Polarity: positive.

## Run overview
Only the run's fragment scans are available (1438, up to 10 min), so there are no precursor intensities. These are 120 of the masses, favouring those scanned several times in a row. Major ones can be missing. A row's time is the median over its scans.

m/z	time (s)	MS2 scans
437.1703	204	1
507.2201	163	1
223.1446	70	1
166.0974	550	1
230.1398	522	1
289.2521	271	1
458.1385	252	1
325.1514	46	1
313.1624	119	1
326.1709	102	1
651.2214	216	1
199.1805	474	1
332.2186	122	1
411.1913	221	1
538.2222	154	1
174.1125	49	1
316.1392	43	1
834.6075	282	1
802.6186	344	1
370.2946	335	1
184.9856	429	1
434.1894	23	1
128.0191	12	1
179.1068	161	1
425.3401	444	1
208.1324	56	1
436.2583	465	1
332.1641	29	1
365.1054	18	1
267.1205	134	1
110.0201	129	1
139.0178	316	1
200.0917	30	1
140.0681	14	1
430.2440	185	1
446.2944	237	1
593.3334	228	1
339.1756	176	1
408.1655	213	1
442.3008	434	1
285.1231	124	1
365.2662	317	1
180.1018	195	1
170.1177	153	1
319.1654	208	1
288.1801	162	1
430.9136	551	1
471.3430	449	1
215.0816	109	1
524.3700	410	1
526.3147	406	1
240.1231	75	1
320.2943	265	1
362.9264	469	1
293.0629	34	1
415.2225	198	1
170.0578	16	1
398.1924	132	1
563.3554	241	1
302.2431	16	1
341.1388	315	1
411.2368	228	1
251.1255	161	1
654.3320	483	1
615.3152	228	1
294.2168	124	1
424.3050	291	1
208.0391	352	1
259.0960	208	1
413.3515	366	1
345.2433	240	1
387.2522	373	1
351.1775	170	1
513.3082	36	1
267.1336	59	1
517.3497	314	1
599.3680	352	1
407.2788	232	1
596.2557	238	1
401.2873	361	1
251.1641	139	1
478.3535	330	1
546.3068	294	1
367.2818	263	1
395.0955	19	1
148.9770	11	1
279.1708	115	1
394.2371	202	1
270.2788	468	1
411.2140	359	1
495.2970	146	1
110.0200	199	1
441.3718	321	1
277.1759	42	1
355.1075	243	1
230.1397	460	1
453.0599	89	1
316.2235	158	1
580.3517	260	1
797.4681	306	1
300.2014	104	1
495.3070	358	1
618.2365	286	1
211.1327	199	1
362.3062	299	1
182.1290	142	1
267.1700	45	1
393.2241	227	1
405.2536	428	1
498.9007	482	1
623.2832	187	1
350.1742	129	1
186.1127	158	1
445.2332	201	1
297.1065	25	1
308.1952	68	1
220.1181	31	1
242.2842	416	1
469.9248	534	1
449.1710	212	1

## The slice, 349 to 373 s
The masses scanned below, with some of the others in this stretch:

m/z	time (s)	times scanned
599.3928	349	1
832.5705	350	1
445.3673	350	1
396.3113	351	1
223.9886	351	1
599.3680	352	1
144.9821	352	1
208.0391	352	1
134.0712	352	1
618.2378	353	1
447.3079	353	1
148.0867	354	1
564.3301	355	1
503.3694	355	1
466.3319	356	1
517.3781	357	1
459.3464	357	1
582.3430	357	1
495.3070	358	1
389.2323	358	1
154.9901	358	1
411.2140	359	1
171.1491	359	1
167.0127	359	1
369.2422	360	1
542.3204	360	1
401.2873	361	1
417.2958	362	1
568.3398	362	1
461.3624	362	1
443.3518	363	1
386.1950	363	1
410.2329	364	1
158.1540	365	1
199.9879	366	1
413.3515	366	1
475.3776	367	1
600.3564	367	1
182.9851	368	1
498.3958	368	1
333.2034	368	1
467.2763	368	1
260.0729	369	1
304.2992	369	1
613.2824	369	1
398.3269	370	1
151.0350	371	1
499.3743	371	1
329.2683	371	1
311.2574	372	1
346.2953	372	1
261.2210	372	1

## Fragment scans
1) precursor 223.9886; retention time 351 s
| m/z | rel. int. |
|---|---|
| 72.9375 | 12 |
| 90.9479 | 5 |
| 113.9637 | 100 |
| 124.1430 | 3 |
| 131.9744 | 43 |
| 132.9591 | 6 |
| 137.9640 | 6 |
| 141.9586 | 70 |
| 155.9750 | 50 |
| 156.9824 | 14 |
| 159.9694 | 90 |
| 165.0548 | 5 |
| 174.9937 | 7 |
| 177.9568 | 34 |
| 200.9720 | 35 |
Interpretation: Likely inorganic or metal-containing ion. Confidence 0.80.

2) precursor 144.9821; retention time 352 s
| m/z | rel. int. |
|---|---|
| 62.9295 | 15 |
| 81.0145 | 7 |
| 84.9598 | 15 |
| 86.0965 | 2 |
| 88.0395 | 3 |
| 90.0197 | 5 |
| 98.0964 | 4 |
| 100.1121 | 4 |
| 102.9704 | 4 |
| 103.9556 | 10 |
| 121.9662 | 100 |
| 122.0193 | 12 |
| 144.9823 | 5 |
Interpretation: Likely inorganic or metal-containing ion. Confidence 0.80.

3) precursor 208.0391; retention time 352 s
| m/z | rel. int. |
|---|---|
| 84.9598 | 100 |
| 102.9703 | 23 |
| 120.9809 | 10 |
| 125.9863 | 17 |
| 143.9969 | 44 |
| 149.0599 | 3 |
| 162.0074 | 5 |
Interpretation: Probably not a sample metabolite as such: calcium adduct ion, CaC7H10N3O2+. Confidence 0.80.

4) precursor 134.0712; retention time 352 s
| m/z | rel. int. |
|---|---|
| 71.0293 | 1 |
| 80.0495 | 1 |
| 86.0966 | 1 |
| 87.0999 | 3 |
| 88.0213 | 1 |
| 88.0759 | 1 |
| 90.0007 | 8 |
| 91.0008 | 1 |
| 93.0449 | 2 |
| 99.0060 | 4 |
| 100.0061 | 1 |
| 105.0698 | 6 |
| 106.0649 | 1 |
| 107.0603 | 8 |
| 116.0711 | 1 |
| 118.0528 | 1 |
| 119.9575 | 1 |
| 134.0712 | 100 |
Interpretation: Mass differences fit HCN to 107.0603. C7H8N3+; most likely C7H7N3 as [M+H]+. No structure assigned.

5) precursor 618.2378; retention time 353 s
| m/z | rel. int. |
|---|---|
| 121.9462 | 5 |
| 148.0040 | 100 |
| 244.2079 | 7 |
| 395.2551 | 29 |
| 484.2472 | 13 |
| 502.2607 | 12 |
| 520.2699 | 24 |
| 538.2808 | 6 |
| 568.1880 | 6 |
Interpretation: Tentatively 3-Sulfocholyltaurine, CC(CCC(=O)NCCS(=O)(=O)O)C1CCC2C3C(O)CC4CC(OS(=O)(=O)O)CCC4(C)C3CC(O)C12C or a related isomer (C26H45NO10S2, [M+Na]+). Confidence 0.51. Likely class: Steroids and steroid derivatives.
Possible structures for C26H45NO10S2 [M+Na]+ (probability): 3-Sulfocholyltaurine, CC(CCC(=O)NCCS(=O)(=O)O)C1CCC2C3C(O)CC4CC(OS(=O)(=O)O)CCC4(C)C3CC(O)C12C 0.14 | CC(CCC(=O)NCCS(=O)(=O)O)C1CCC2C3C(OS(=O)(=O)O)CC4CC(O)CCC4(C)C3CC(O)C12C 0.09 | CC(CCC(=O)NCCS(=O)(=O)O)C1CCC2C3C(OS(=O)(=O)O)C(O)C4CC(O)CCC4(C)C3CCC12C 0.07 | other 0.70

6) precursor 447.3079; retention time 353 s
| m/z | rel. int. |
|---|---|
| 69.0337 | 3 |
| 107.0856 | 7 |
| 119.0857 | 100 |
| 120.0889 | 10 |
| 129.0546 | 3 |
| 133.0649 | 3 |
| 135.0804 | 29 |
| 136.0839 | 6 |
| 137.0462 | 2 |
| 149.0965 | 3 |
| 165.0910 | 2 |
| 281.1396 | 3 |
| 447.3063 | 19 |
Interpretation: Low-mass fragments fit 135.0804 C9H11O+, 119.0857 C9H11+, 107.0856 C8H11+. No formula scored well. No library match.

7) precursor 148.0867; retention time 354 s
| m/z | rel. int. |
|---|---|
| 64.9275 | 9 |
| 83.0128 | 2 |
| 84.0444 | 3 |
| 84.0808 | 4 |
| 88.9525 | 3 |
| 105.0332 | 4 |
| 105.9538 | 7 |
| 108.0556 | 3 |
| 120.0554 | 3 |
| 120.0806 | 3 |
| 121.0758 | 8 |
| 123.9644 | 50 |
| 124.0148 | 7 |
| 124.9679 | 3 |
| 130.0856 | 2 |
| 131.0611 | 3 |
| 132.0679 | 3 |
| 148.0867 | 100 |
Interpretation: Mass differences fit HCN to 121.0758. Tentative composition C8H10N3+. This scan alone may not settle the call.

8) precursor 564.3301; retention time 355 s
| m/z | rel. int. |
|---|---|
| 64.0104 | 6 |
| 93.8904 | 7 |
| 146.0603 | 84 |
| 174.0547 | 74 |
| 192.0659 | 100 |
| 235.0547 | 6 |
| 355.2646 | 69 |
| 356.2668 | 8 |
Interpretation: C34H46NO6+; most likely C34H45NO6 as [M+H]+. No structure assigned. Confidence 0.93. Likely class: Steroids and steroid derivatives.
Possible structures for C34H45NO6 [M+H]+ (probability): CC(CCC(=O)O)C1CCC2C3C(=O)CC4CC(OC(=O)CC5C(=O)Nc6ccccc65)CCC4(C)C3CCC12C (in silico) 0.14 | CC(CCC(=O)O)C1CCC2C3CCC4CC(OC(=O)CC5C(=O)Nc6ccccc65)CCC4(C)C3CC(=O)C12C (in silico) 0.05 | other 0.81

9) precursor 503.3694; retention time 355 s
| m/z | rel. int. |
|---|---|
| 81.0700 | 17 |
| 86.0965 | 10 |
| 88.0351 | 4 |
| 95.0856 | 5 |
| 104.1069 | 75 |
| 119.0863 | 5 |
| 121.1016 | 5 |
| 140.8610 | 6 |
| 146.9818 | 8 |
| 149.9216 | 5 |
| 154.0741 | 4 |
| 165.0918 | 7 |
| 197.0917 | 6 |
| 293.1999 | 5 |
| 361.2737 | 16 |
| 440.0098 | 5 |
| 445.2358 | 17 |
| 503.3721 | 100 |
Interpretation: Low-mass fragments fit 165.0918 C10H13O2+, 121.1016 C9H13+, 104.1069 C5H14NO+, 86.0965 C5H12N+, 81.0700 C6H9+. Tentative formulas, best first: C26H51N2O7+ 0.34. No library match.

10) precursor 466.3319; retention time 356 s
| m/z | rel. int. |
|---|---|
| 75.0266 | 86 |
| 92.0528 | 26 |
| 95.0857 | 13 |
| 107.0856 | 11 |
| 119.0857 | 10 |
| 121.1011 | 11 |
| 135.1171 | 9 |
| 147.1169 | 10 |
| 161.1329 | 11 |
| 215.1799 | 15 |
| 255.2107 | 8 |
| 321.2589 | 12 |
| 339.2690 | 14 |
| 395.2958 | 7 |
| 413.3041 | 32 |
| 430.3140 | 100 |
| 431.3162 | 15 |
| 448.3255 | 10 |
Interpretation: C27H48NO3S+; most likely C27H47NO3S as [M+H]+. No structure assigned. Confidence 0.84. Likely class: Steroids and steroid derivatives.
Possible structures for C27H47NO3S [M+H]+ (probability): CSCCNC(=O)CCC(C)C1CCC2C3CCC4CC(O)CCC4(C)C3CC(O)C12C 0.16 | CSCCNC(=O)CCC(C)C1CCC2C3C(O)CC4CC(O)CCC4(C)C3CCC12C 0.11 | CSCCNC(=O)CCC(C)C1CCC2C3CC(O)C4CC(O)CCC4(C)C3CCC12C (in silico) 0.03 | other 0.70

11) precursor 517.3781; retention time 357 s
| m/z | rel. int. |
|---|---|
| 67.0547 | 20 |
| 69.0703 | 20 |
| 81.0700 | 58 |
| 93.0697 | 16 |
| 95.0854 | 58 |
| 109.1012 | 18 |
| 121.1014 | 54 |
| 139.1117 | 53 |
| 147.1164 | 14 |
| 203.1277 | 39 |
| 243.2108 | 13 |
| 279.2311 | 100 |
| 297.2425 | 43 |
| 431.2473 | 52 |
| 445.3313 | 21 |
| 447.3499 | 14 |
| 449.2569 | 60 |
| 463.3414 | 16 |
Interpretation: Low-mass fragments fit 139.1117 C9H15O+, 121.1014 C9H13+, 95.0854 C7H11+, 81.0700 C6H9+, 67.0547 C5H7+. No formula scored well. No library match.

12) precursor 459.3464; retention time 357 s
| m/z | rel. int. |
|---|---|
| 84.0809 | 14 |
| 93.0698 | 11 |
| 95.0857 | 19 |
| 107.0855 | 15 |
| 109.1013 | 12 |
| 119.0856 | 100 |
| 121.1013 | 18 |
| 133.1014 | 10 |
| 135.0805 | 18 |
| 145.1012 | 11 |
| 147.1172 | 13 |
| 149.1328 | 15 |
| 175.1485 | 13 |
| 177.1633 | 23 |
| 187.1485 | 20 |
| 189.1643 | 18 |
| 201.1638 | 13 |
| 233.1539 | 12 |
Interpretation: Low-mass fragments fit 135.0805 C9H11O+, 121.1013 C9H13+, 119.0856 C9H11+, 107.0855 C8H11+, 95.0857 C7H11+. No formula scored well. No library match.

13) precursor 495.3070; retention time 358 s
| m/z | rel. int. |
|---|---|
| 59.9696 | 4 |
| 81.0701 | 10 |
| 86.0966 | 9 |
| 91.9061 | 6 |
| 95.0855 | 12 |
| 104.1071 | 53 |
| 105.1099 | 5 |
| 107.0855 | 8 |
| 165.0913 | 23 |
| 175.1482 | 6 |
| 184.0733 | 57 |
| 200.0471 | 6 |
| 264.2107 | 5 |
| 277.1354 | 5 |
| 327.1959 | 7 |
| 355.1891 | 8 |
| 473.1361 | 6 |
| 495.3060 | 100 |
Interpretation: Low-mass fragments fit 107.0855 C8H11+, 104.1071 C5H14NO+, 95.0855 C7H11+, 86.0966 C5H12N+, 81.0701 C6H9+. No formula scored well. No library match.

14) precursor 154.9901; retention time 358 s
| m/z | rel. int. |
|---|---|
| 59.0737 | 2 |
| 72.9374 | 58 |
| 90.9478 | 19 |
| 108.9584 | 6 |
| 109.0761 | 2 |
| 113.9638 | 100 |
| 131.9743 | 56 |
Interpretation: Likely inorganic or metal-containing ion. Confidence 0.80.

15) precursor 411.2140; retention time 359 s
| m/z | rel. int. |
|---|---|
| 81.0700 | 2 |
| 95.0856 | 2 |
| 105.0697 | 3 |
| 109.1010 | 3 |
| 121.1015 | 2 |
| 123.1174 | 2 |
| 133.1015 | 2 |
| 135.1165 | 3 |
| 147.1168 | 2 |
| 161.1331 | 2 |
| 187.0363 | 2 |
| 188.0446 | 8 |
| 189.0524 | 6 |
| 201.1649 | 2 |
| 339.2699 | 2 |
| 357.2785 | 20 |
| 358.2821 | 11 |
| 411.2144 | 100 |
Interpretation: Tentative composition C23H32NaO5+. This scan alone may not settle the call.

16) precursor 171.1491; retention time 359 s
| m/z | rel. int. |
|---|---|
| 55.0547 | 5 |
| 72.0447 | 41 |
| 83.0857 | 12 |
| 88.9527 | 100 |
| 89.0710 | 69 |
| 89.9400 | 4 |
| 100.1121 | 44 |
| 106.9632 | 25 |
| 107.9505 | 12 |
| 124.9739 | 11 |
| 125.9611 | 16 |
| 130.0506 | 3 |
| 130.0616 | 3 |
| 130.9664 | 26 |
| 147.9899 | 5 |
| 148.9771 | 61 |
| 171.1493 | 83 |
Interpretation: C9H19N2O+; most likely C9H18N2O as [M+H]+. No structure assigned.

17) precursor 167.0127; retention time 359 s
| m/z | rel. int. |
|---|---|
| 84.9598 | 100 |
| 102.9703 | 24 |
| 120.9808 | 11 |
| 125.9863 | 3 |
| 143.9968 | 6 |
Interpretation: Likely inorganic or metal-containing ion. Confidence 0.80.

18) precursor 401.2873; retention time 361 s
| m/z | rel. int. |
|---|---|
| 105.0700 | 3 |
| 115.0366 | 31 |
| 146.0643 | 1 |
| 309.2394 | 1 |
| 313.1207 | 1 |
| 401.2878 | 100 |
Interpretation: C20H42NaO6+; most likely C20H42O6 as [M+Na]+. No structure assigned. This scan alone may not settle the call. Confidence 0.80.

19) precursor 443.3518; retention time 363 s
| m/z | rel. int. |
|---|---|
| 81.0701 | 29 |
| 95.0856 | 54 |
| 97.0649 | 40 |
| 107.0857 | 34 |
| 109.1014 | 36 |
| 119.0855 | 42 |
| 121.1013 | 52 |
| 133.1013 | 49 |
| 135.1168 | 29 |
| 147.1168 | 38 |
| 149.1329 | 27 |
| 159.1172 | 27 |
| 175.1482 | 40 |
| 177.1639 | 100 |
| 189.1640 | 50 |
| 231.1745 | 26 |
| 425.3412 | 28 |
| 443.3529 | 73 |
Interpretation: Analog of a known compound (C=C(C)C1CCC2(C(=O)O)CCC3(C)C(CCC4C5(C)CCC(=O)C(C)(C)C5C(O)CC43C)C12); mass difference -27.9949, -CO. So [M+H]+ of C29H46O3. The formula is firmer than the structure.

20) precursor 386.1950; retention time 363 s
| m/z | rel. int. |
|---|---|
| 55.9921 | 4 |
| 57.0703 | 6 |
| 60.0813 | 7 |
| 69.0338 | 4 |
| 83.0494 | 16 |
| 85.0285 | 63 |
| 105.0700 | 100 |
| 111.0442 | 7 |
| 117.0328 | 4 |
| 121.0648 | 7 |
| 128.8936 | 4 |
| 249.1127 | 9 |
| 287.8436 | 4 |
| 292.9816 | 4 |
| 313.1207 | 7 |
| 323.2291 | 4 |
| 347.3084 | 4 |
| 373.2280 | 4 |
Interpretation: Tentative composition C22H28NO5+. Confidence 0.73.

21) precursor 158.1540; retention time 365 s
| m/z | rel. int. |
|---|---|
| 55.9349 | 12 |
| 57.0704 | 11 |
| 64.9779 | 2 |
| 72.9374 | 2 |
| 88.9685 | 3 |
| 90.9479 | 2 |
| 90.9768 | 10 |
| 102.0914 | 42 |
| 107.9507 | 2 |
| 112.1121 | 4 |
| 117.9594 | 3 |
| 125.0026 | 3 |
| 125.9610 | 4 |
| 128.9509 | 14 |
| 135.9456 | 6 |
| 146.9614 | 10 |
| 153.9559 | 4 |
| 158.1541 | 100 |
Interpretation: Mass differences fit C4H8 to 102.0914. C9H20NO+; most likely C9H19NO as [M+H]+. No structure assigned.

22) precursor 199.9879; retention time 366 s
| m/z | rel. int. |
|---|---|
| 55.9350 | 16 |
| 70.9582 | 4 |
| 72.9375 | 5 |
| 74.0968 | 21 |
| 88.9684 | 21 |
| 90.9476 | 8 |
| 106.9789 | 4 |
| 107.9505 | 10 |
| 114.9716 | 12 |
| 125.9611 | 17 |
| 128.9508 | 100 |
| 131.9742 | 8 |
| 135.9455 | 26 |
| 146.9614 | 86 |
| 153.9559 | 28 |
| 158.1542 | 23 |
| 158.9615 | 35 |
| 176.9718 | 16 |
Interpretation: Likely inorganic or metal-containing ion. Confidence 0.80.

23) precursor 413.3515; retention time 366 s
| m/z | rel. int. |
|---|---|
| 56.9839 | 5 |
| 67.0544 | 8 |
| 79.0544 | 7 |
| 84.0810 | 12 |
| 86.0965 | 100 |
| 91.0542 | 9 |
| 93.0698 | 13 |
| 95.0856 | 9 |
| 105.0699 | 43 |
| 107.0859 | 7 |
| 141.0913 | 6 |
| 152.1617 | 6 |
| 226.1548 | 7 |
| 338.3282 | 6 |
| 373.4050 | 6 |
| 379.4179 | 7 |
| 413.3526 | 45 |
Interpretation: Tentative composition C27H45N2O+. Confidence 0.61.

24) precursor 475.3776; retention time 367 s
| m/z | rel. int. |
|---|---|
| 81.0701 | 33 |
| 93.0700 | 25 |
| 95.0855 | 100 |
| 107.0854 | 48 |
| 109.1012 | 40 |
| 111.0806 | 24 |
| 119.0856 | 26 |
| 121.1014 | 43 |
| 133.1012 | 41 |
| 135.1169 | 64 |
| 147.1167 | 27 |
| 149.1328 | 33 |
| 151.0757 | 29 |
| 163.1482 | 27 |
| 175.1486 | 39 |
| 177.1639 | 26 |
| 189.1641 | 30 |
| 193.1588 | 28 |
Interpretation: Level 3: related to the [M+H]+ ion of Soyaspongenol C, CC1(C)C=CC2(C)CCC3(C)C(=CCC4C5(C)CCC(O)C(C)(CO)C5CCC43C)C2C1, with +H2O2 (+34.0055 Da). Formula C30H50O4, [M+H]+. Suggests two hydroxyls across a double bond. The link is tentative.

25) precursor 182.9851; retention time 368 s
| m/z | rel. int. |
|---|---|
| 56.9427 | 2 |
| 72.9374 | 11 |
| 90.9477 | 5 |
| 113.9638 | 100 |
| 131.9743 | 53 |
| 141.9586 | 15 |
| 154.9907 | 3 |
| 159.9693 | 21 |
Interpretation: Likely inorganic or metal-containing ion. Confidence 0.80.

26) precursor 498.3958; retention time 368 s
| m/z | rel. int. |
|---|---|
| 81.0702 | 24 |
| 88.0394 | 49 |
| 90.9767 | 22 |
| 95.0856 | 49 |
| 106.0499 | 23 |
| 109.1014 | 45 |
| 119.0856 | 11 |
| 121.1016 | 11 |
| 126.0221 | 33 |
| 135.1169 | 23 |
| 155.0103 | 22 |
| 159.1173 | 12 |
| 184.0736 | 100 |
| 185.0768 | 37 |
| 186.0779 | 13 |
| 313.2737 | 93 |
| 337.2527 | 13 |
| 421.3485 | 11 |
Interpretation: Low-mass fragments fit 135.1169 C10H15+, 109.1014 C8H13+, 95.0856 C7H11+, 88.0394 C3H6NO2+, 81.0702 C6H9+. No formula scored well. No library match.

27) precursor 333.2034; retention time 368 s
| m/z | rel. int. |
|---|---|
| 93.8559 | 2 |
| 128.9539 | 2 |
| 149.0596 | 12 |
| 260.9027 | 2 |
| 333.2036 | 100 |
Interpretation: Tentative composition C18H30NaO4+. This scan alone may not settle the call. Confidence 0.69.
Possible structures for C18H30O4 [M+Na]+ (probability): 4-hydroxy-6-(2-hydroxytridecyl)-pyran-2-one, CCCCCCCCCCCC(O)Cc1cc(O)cc(=O)o1 0.07 | Hygrophorone C12, CCCCCCCCCCCCC(=O)C1(O)C(=O)C=CC1O 0.03 | other 0.90

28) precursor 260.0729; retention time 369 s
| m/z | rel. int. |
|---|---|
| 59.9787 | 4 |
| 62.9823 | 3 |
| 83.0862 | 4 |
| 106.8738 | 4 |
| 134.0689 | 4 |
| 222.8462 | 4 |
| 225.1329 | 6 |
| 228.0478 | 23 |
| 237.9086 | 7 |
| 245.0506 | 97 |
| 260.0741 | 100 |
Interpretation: Mass differences fit CH4O to 228.0478. Tentative composition C14H14NO2S+. Confidence 0.53.

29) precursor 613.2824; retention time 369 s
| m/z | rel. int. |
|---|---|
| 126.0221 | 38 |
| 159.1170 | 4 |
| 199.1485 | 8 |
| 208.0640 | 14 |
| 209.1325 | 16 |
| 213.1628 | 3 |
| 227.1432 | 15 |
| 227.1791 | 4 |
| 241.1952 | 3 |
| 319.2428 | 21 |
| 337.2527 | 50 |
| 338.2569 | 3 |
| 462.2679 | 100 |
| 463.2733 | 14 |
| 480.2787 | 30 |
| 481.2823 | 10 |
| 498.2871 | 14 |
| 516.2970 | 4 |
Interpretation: Tentatively 3-Sulfocholyltaurine, CC(CCC(=O)NCCS(=O)(=O)O)C1CCC2C3C(O)CC4CC(OS(=O)(=O)O)CCC4(C)C3CC(O)C12C or a related isomer (C26H45NO10S2, [M+NH4]+). Confidence 0.52.
Possible structures for C26H45NO10S2 [M+NH4]+ (probability): 3-Sulfocholyltaurine, CC(CCC(=O)NCCS(=O)(=O)O)C1CCC2C3C(O)CC4CC(OS(=O)(=O)O)CCC4(C)C3CC(O)C12C 0.28 | CC(CCC(=O)NCCS(=O)(=O)O)C1CCC2C3C(OS(=O)(=O)O)CC4CC(O)CCC4(C)C3CC(O)C12C 0.14 | CC(CCC(=O)NCCS(=O)(=O)O)C1CCC2C3C(O)CC4CC(O)CCC4(C)C3CC(OS(=O)(=O)O)C12C (in silico) 0.03 | other 0.55

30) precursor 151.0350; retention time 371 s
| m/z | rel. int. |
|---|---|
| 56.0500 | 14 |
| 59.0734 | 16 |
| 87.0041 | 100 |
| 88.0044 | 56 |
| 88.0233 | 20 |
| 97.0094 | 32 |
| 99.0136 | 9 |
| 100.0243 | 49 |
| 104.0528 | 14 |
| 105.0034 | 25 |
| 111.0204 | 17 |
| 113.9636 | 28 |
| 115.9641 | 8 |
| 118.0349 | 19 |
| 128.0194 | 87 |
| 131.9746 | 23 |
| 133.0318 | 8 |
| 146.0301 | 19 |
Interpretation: Probably not a sample metabolite as such: magnesium adduct ion, MgC5H7N2O2+. Confidence 0.64.

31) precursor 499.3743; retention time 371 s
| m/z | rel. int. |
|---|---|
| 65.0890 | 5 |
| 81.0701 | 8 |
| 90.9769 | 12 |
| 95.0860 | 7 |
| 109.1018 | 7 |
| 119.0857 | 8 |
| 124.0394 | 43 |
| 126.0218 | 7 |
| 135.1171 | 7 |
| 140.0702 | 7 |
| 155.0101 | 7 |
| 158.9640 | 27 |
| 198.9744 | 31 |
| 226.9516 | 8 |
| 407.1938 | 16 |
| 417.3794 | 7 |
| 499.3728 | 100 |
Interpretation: Low-mass fragments fit 124.0394 C6H6NO2+, 119.0857 C9H11+, 109.1018 C8H13+, 95.0860 C7H11+, 81.0701 C6H9+. No formula scored well. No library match.

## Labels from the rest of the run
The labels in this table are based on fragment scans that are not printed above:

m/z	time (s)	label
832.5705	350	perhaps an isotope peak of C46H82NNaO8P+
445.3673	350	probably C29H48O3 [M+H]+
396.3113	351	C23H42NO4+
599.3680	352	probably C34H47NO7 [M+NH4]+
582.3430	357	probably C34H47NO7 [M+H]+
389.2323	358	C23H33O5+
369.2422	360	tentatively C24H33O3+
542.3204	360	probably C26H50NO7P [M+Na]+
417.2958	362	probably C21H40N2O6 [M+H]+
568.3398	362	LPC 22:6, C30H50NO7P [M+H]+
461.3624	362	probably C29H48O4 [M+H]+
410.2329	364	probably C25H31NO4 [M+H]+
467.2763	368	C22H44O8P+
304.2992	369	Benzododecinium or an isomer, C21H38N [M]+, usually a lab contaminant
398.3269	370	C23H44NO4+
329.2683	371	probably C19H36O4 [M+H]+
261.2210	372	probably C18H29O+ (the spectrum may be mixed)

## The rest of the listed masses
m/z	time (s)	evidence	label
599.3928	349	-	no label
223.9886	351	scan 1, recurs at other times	probably an inorganic or metal-containing ion (perhaps background, or a peak's tail)
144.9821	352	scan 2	probably an inorganic or metal-containing ion
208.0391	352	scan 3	probably a calcium adduct ion
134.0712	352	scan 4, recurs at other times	probably C7H7N3 [M+H]+ (perhaps background, or a peak's tail)
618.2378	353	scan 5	tentatively 3-Sulfocholyltaurine or an isomer, C26H45NO10S2 [M+Na]+
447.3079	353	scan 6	no label
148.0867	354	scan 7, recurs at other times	tentatively C8H10N3+ (perhaps background, or a peak's tail)
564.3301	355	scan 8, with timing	probably [M+H-H2O]+ of the molecule that gives 599.3680 (C34H47NO7)
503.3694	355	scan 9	no label
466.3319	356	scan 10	probably C27H47NO3S [M+H]+
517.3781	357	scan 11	no label
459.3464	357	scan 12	no label
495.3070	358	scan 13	no label
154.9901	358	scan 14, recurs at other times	probably an inorganic or metal-containing ion (perhaps background, or a peak's tail)
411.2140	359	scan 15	tentatively C23H32NaO5+
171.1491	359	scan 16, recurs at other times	probably C9H18N2O [M+H]+ (perhaps background, or a peak's tail)
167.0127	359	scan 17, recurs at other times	probably an inorganic or metal-containing ion (perhaps background, or a peak's tail)
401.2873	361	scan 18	probably C20H42O6 [M+Na]+
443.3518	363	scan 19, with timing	probably [M+H-H2O]+ of the molecule that gives 461.3624 (C29H48O4)
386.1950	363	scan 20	tentatively C22H28NO5+
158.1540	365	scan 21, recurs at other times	probably C9H19NO [M+H]+ (perhaps background, or a peak's tail)
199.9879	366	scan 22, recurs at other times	probably an inorganic or metal-containing ion (perhaps background, or a peak's tail)
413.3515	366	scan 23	tentatively C27H45N2O+
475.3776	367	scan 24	probably C30H50O4 [M+H]+
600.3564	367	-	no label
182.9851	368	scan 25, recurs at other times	probably an inorganic or metal-containing ion (perhaps background, or a peak's tail)
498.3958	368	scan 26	no label
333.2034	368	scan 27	tentatively C18H30NaO4+
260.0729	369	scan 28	tentatively C14H14NO2S+
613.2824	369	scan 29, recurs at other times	tentatively 3-Sulfocholyltaurine or an isomer, C26H45NO10S2 [M+NH4]+ (perhaps background, or a peak's tail)
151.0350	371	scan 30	probably a magnesium adduct ion
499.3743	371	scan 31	no label
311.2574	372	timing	probably [M+H-H2O]+ of the molecule that gives 329.2683 (C19H36O4)
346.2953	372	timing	probably [M+NH4]+ of the molecule that gives 329.2683 (C19H36O4)

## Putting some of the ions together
- At 352 s, 2 masses probably come from one molecule, C34H47NO7: 599.3680 [M+NH4]+ and 564.3301 [M+H-H2O]+.
- At 362 s, 2 masses probably come from one molecule, C29H48O4: 461.3624 [M+H]+ and 443.3518 [M+H-H2O]+.
- At 371 s, 3 masses probably come from one molecule, C19H36O4: 329.2683 [M+H]+, 346.2953 [M+NH4]+ and 311.2574 [M+H-H2O]+.